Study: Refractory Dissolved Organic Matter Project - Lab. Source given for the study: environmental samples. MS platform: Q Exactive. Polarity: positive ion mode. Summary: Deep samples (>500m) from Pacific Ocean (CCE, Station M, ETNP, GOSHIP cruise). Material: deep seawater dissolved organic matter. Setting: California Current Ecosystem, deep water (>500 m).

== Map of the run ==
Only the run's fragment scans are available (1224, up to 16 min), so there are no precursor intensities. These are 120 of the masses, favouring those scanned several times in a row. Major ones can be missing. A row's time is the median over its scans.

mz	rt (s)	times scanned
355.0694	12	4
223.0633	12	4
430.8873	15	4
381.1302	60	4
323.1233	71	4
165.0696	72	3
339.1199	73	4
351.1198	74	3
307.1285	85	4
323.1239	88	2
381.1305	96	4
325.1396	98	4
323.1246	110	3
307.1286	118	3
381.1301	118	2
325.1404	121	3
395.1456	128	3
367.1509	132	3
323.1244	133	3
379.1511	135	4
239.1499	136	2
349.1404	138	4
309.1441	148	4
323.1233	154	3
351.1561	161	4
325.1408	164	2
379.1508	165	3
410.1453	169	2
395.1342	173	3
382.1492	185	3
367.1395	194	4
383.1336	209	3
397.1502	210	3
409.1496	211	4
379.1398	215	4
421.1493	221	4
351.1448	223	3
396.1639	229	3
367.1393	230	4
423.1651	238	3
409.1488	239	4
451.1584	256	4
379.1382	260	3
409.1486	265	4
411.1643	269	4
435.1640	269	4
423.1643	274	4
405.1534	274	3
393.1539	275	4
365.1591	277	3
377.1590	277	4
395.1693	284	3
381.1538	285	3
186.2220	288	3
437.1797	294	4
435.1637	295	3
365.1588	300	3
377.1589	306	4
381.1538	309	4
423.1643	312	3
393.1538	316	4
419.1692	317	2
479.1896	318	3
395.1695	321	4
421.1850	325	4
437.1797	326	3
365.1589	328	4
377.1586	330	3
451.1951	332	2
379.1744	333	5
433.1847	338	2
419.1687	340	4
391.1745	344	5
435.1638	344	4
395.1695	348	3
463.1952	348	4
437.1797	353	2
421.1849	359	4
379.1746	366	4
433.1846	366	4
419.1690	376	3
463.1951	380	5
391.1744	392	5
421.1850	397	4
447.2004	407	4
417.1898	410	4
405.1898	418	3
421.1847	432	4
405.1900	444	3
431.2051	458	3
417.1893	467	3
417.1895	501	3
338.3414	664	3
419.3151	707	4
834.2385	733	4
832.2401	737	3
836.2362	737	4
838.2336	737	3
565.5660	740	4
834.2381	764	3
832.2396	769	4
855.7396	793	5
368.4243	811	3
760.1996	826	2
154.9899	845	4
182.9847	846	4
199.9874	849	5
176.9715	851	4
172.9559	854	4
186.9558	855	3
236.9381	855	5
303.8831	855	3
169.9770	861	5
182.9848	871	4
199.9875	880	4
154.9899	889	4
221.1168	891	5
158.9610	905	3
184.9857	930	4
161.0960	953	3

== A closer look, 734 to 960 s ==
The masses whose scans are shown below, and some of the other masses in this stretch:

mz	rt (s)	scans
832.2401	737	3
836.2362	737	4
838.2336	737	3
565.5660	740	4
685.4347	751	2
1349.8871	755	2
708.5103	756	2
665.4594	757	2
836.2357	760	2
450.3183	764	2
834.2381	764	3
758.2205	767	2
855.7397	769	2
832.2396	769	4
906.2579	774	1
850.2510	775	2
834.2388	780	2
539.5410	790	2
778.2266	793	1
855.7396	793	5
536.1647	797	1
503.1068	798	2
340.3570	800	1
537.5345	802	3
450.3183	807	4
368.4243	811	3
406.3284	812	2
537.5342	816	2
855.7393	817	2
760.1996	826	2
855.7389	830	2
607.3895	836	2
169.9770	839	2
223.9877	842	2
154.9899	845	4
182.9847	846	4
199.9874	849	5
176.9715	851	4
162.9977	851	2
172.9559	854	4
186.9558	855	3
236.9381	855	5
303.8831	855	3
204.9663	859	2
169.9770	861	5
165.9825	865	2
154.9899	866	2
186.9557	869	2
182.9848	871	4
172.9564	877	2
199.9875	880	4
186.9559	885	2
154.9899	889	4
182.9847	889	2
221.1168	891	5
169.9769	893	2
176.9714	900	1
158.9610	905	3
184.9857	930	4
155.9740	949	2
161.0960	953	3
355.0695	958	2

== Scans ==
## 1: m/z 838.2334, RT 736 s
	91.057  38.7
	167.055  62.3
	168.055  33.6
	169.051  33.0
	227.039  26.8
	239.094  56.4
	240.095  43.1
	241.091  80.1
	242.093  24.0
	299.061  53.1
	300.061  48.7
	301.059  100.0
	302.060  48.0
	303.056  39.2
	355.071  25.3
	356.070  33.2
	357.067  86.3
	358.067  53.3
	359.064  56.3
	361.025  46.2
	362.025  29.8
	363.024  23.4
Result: Small ions: 168.055 C10H6N3+. No confident formula. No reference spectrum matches.

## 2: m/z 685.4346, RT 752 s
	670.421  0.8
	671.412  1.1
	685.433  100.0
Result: Ion formula C42H63NaO4P+; adduct and structure open. Another ion of the same compound would help confirm this.

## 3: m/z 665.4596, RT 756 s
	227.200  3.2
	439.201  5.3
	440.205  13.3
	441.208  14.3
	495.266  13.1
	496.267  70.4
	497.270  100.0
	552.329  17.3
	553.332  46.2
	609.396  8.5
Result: Tentative composition C42H64O4P+. What was isolated is the M+2 isotope of that ion.

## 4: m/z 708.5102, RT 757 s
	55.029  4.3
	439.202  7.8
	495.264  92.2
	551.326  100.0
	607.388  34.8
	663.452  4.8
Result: Formula candidates: C44H71NO4P+, score 0.17. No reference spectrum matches.

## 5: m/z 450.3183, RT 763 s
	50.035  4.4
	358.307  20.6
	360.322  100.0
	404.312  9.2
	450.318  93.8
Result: Formula candidates: C24H45NNaO5+, score 0.23. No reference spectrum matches.

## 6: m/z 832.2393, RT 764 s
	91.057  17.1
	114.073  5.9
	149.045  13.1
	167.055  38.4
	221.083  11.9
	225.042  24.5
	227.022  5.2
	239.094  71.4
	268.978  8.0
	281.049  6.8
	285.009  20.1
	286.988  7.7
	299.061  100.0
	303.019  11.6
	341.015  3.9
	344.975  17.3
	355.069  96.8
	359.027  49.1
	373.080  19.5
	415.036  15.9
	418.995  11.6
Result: Likely siloxane background ion.

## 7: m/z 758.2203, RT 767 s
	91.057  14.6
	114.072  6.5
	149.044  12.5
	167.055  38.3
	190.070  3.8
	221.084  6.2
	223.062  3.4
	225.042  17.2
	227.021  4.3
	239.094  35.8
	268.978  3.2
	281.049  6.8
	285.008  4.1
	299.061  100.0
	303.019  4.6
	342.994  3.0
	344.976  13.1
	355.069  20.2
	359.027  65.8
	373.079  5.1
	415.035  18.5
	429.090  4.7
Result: Likely siloxane background ion.

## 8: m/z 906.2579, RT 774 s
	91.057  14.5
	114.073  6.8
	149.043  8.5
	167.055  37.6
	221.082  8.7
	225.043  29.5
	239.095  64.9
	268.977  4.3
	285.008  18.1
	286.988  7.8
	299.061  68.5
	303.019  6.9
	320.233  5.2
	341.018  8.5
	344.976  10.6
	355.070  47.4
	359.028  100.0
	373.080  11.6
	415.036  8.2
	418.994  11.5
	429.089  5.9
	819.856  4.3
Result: Likely siloxane background ion.

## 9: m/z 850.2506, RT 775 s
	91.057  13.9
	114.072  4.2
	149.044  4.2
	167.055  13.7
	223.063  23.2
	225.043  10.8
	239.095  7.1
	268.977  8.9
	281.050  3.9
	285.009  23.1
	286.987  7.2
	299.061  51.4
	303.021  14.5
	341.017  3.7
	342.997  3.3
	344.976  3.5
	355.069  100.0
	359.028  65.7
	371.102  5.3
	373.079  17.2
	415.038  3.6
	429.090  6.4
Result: Likely siloxane background ion.

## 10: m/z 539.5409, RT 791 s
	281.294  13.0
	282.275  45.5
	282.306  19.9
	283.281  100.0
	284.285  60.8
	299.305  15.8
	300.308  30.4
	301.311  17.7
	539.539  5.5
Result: Tentative composition C34H69N2O2+. What was isolated is the M+2 isotope of that ion.

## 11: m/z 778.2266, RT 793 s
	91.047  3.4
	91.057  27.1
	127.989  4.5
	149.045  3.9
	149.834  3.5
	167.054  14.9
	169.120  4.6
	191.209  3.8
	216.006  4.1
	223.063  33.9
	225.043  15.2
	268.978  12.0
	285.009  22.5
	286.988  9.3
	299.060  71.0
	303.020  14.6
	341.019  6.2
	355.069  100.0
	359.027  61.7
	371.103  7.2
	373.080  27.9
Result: Likely siloxane background ion.

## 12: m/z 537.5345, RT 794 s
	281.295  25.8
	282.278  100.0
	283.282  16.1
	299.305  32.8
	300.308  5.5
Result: Tentatively N-[2-(hexadecanoylamino)ethyl]hexadecanamide, CCCCCCCCCCCCCCCC(=O)NCCNC(=O)CCCCCCCCCCCCCCC or a related isomer (C34H68N2O2, [M+H]+).
Peak assignments: 299.305 = C18H39N2O+ | 282.278 = C18H36NO+ | 281.295 = C18H37N2+

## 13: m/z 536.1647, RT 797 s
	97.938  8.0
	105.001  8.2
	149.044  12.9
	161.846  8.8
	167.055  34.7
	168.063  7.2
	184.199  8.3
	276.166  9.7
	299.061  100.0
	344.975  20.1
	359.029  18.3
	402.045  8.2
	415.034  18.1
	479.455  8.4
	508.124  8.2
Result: Likely siloxane background ion.

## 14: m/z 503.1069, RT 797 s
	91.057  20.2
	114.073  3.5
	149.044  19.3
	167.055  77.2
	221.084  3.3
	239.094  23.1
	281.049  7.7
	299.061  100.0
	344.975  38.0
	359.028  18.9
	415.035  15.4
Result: Likely siloxane background ion.

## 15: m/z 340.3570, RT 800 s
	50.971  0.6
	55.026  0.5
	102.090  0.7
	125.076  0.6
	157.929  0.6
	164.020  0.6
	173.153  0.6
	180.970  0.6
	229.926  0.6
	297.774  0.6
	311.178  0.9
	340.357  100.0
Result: Tentative composition C22H46NO+. This scan alone may not settle the call.

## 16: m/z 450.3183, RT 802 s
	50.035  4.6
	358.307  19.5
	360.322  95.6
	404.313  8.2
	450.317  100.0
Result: Formula candidates: C24H45NNaO5+, score 0.20. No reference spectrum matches.

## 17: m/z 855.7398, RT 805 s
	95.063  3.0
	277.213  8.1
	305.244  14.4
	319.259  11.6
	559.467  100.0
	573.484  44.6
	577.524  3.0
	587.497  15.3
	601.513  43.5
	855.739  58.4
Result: Tentative composition C53H100NaO6+.
Peak assignments: 855.739 = precursor | 601.513 = C37H70NaO4+ | 587.497 = C36H68NaO4+ | 559.467 = C34H64NaO4+ | 319.259 = C19H36NaO2+ | 305.244 = C18H34NaO2+ | 277.213 = C16H30NaO2+

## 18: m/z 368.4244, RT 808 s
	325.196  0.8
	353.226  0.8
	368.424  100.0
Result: Ion formula C25H54N+; adduct and structure open. This scan alone may not settle the call.

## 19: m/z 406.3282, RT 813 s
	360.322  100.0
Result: Likely formula C23H45NO3 ([M+Na]+, ion C23H45NNaO3+).
Peak assignments: 360.322 = C22H43NNaO+ loss of CH2O2
Candidates for C23H45NO3 [M+Na]+, with the chance of each: Serinolamide A, CCCCCCCCCCCCCC=CCCC(=O)N(C)C(CO)COC 0.20 | something else 0.80

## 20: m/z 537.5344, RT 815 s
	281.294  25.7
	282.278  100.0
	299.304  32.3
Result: Likely N-[2-(hexadecanoylamino)ethyl]hexadecanamide, CCCCCCCCCCCCCCCC(=O)NCCNC(=O)CCCCCCCCCCCCCCC or a close isomer (C34H68N2O2, [M+H]+). Likely class: Fatty Acyls.
Peak assignments: 299.304 = C18H39N2O+ | 282.278 = C18H36NO+ | 281.294 = C18H37N2+

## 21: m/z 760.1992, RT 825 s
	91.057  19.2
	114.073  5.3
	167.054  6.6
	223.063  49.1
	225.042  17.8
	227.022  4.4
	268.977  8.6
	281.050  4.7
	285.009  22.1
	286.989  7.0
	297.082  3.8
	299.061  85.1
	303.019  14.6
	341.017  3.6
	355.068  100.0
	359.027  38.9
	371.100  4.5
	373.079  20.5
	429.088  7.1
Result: Likely siloxane background ion.

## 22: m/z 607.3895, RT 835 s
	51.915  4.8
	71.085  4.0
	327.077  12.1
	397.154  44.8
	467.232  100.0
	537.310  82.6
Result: Likely formula C38H55O4P ([M+H]+, ion C38H56O4P+).
Peak assignments: 537.310 = C33H46O4P+ loss of C5H10 | 467.232 = C28H36O4P+ | 397.154 = C23H26O4P+ | 327.077 = C18H16O4P+ | 71.085 = C5H11+
Candidates for C38H55O4P [M+H]+, with the chance of each: CCC(C)(C)c1ccc(OP(=O)(Oc2ccccc2)Oc2ccc(C(C)(C)CC)cc2C(C)(C)CC)c(C(C)(C)CC)c1 (in silico) 0.10 | CCC(C)(C)c1ccc(OP(=O)(Oc2ccc(C(C)(C)CC)cc2)Oc2ccc(C(C)(C)CC)cc2C(C)(C)CC)cc1 (in silico) 0.06 | something else 0.84

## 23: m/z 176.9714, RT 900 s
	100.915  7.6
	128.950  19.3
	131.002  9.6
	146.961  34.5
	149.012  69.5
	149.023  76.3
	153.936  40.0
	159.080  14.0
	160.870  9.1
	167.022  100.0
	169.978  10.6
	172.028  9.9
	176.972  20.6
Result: Likely metal adduct ion.

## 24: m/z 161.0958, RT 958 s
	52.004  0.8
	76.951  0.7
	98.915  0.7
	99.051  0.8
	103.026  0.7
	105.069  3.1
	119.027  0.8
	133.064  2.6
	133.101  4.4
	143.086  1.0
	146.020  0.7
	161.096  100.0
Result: Tentative composition C11H13O+. May be an in-source fragment.
Peak assignments: 161.096 = precursor | 143.086 = C11H11+ loss of H2O | 133.101 = C10H13+ loss of CO | 133.064 = C9H9O+ loss of C2H4 | 105.069 = C8H9+ loss of C3H4O

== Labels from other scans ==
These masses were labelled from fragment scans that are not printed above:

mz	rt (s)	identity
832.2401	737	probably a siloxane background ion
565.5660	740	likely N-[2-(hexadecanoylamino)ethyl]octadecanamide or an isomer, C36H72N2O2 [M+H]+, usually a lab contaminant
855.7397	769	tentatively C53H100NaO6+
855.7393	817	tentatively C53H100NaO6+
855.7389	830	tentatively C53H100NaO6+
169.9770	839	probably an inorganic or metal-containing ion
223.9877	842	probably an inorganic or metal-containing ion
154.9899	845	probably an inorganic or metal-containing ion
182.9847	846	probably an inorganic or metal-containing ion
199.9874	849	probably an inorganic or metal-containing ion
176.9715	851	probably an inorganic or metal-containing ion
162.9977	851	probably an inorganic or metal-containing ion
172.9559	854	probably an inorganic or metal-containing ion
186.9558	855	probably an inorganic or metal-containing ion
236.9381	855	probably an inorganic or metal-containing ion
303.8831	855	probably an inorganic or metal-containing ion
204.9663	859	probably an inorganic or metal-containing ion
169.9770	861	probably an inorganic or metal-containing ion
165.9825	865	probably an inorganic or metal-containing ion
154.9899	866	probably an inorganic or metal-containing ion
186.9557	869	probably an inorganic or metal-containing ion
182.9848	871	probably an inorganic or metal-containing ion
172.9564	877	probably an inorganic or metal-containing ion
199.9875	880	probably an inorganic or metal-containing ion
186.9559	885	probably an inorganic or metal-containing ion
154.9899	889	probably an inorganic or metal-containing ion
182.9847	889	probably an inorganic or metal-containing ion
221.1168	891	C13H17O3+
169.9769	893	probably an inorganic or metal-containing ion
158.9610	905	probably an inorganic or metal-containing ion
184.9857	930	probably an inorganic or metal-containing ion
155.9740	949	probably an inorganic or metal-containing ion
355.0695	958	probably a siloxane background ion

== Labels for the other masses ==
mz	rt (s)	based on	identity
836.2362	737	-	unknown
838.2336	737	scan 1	unknown
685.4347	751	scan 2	probably C42H63NaO4P+
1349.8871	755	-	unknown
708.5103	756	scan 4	unknown
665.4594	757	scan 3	perhaps an isotope peak of C42H64O4P+
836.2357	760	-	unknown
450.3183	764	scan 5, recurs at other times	unknown (perhaps background, or a peak's tail)
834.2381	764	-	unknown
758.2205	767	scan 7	probably a siloxane background ion
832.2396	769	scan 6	probably a siloxane background ion
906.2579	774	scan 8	probably a siloxane background ion
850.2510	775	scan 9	probably a siloxane background ion
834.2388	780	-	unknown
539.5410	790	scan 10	perhaps an isotope peak of C34H69N2O2+
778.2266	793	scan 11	probably a siloxane background ion
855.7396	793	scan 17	tentatively C53H100NaO6+
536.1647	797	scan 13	probably a siloxane background ion
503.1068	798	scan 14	probably a siloxane background ion
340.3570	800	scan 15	tentatively C22H46NO+
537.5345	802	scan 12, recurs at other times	tentatively N-[2-(hexadecanoylamino)ethyl]hexadecanamide or an isomer, C34H68N2O2 [M+H]+, usually a lab contaminant (perhaps background, or a peak's tail)
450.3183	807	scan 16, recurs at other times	unknown (perhaps background, or a peak's tail)
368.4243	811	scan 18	probably C25H54N+
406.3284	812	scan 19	probably C23H45NO3 [M+Na]+
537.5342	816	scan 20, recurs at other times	likely N-[2-(hexadecanoylamino)ethyl]hexadecanamide or an isomer, C34H68N2O2 [M+H]+, usually a lab contaminant (perhaps background, or a peak's tail)
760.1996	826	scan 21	probably a siloxane background ion
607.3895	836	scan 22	probably C38H55O4P [M+H]+
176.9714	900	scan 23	probably a metal adduct ion
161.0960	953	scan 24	tentatively C11H13O+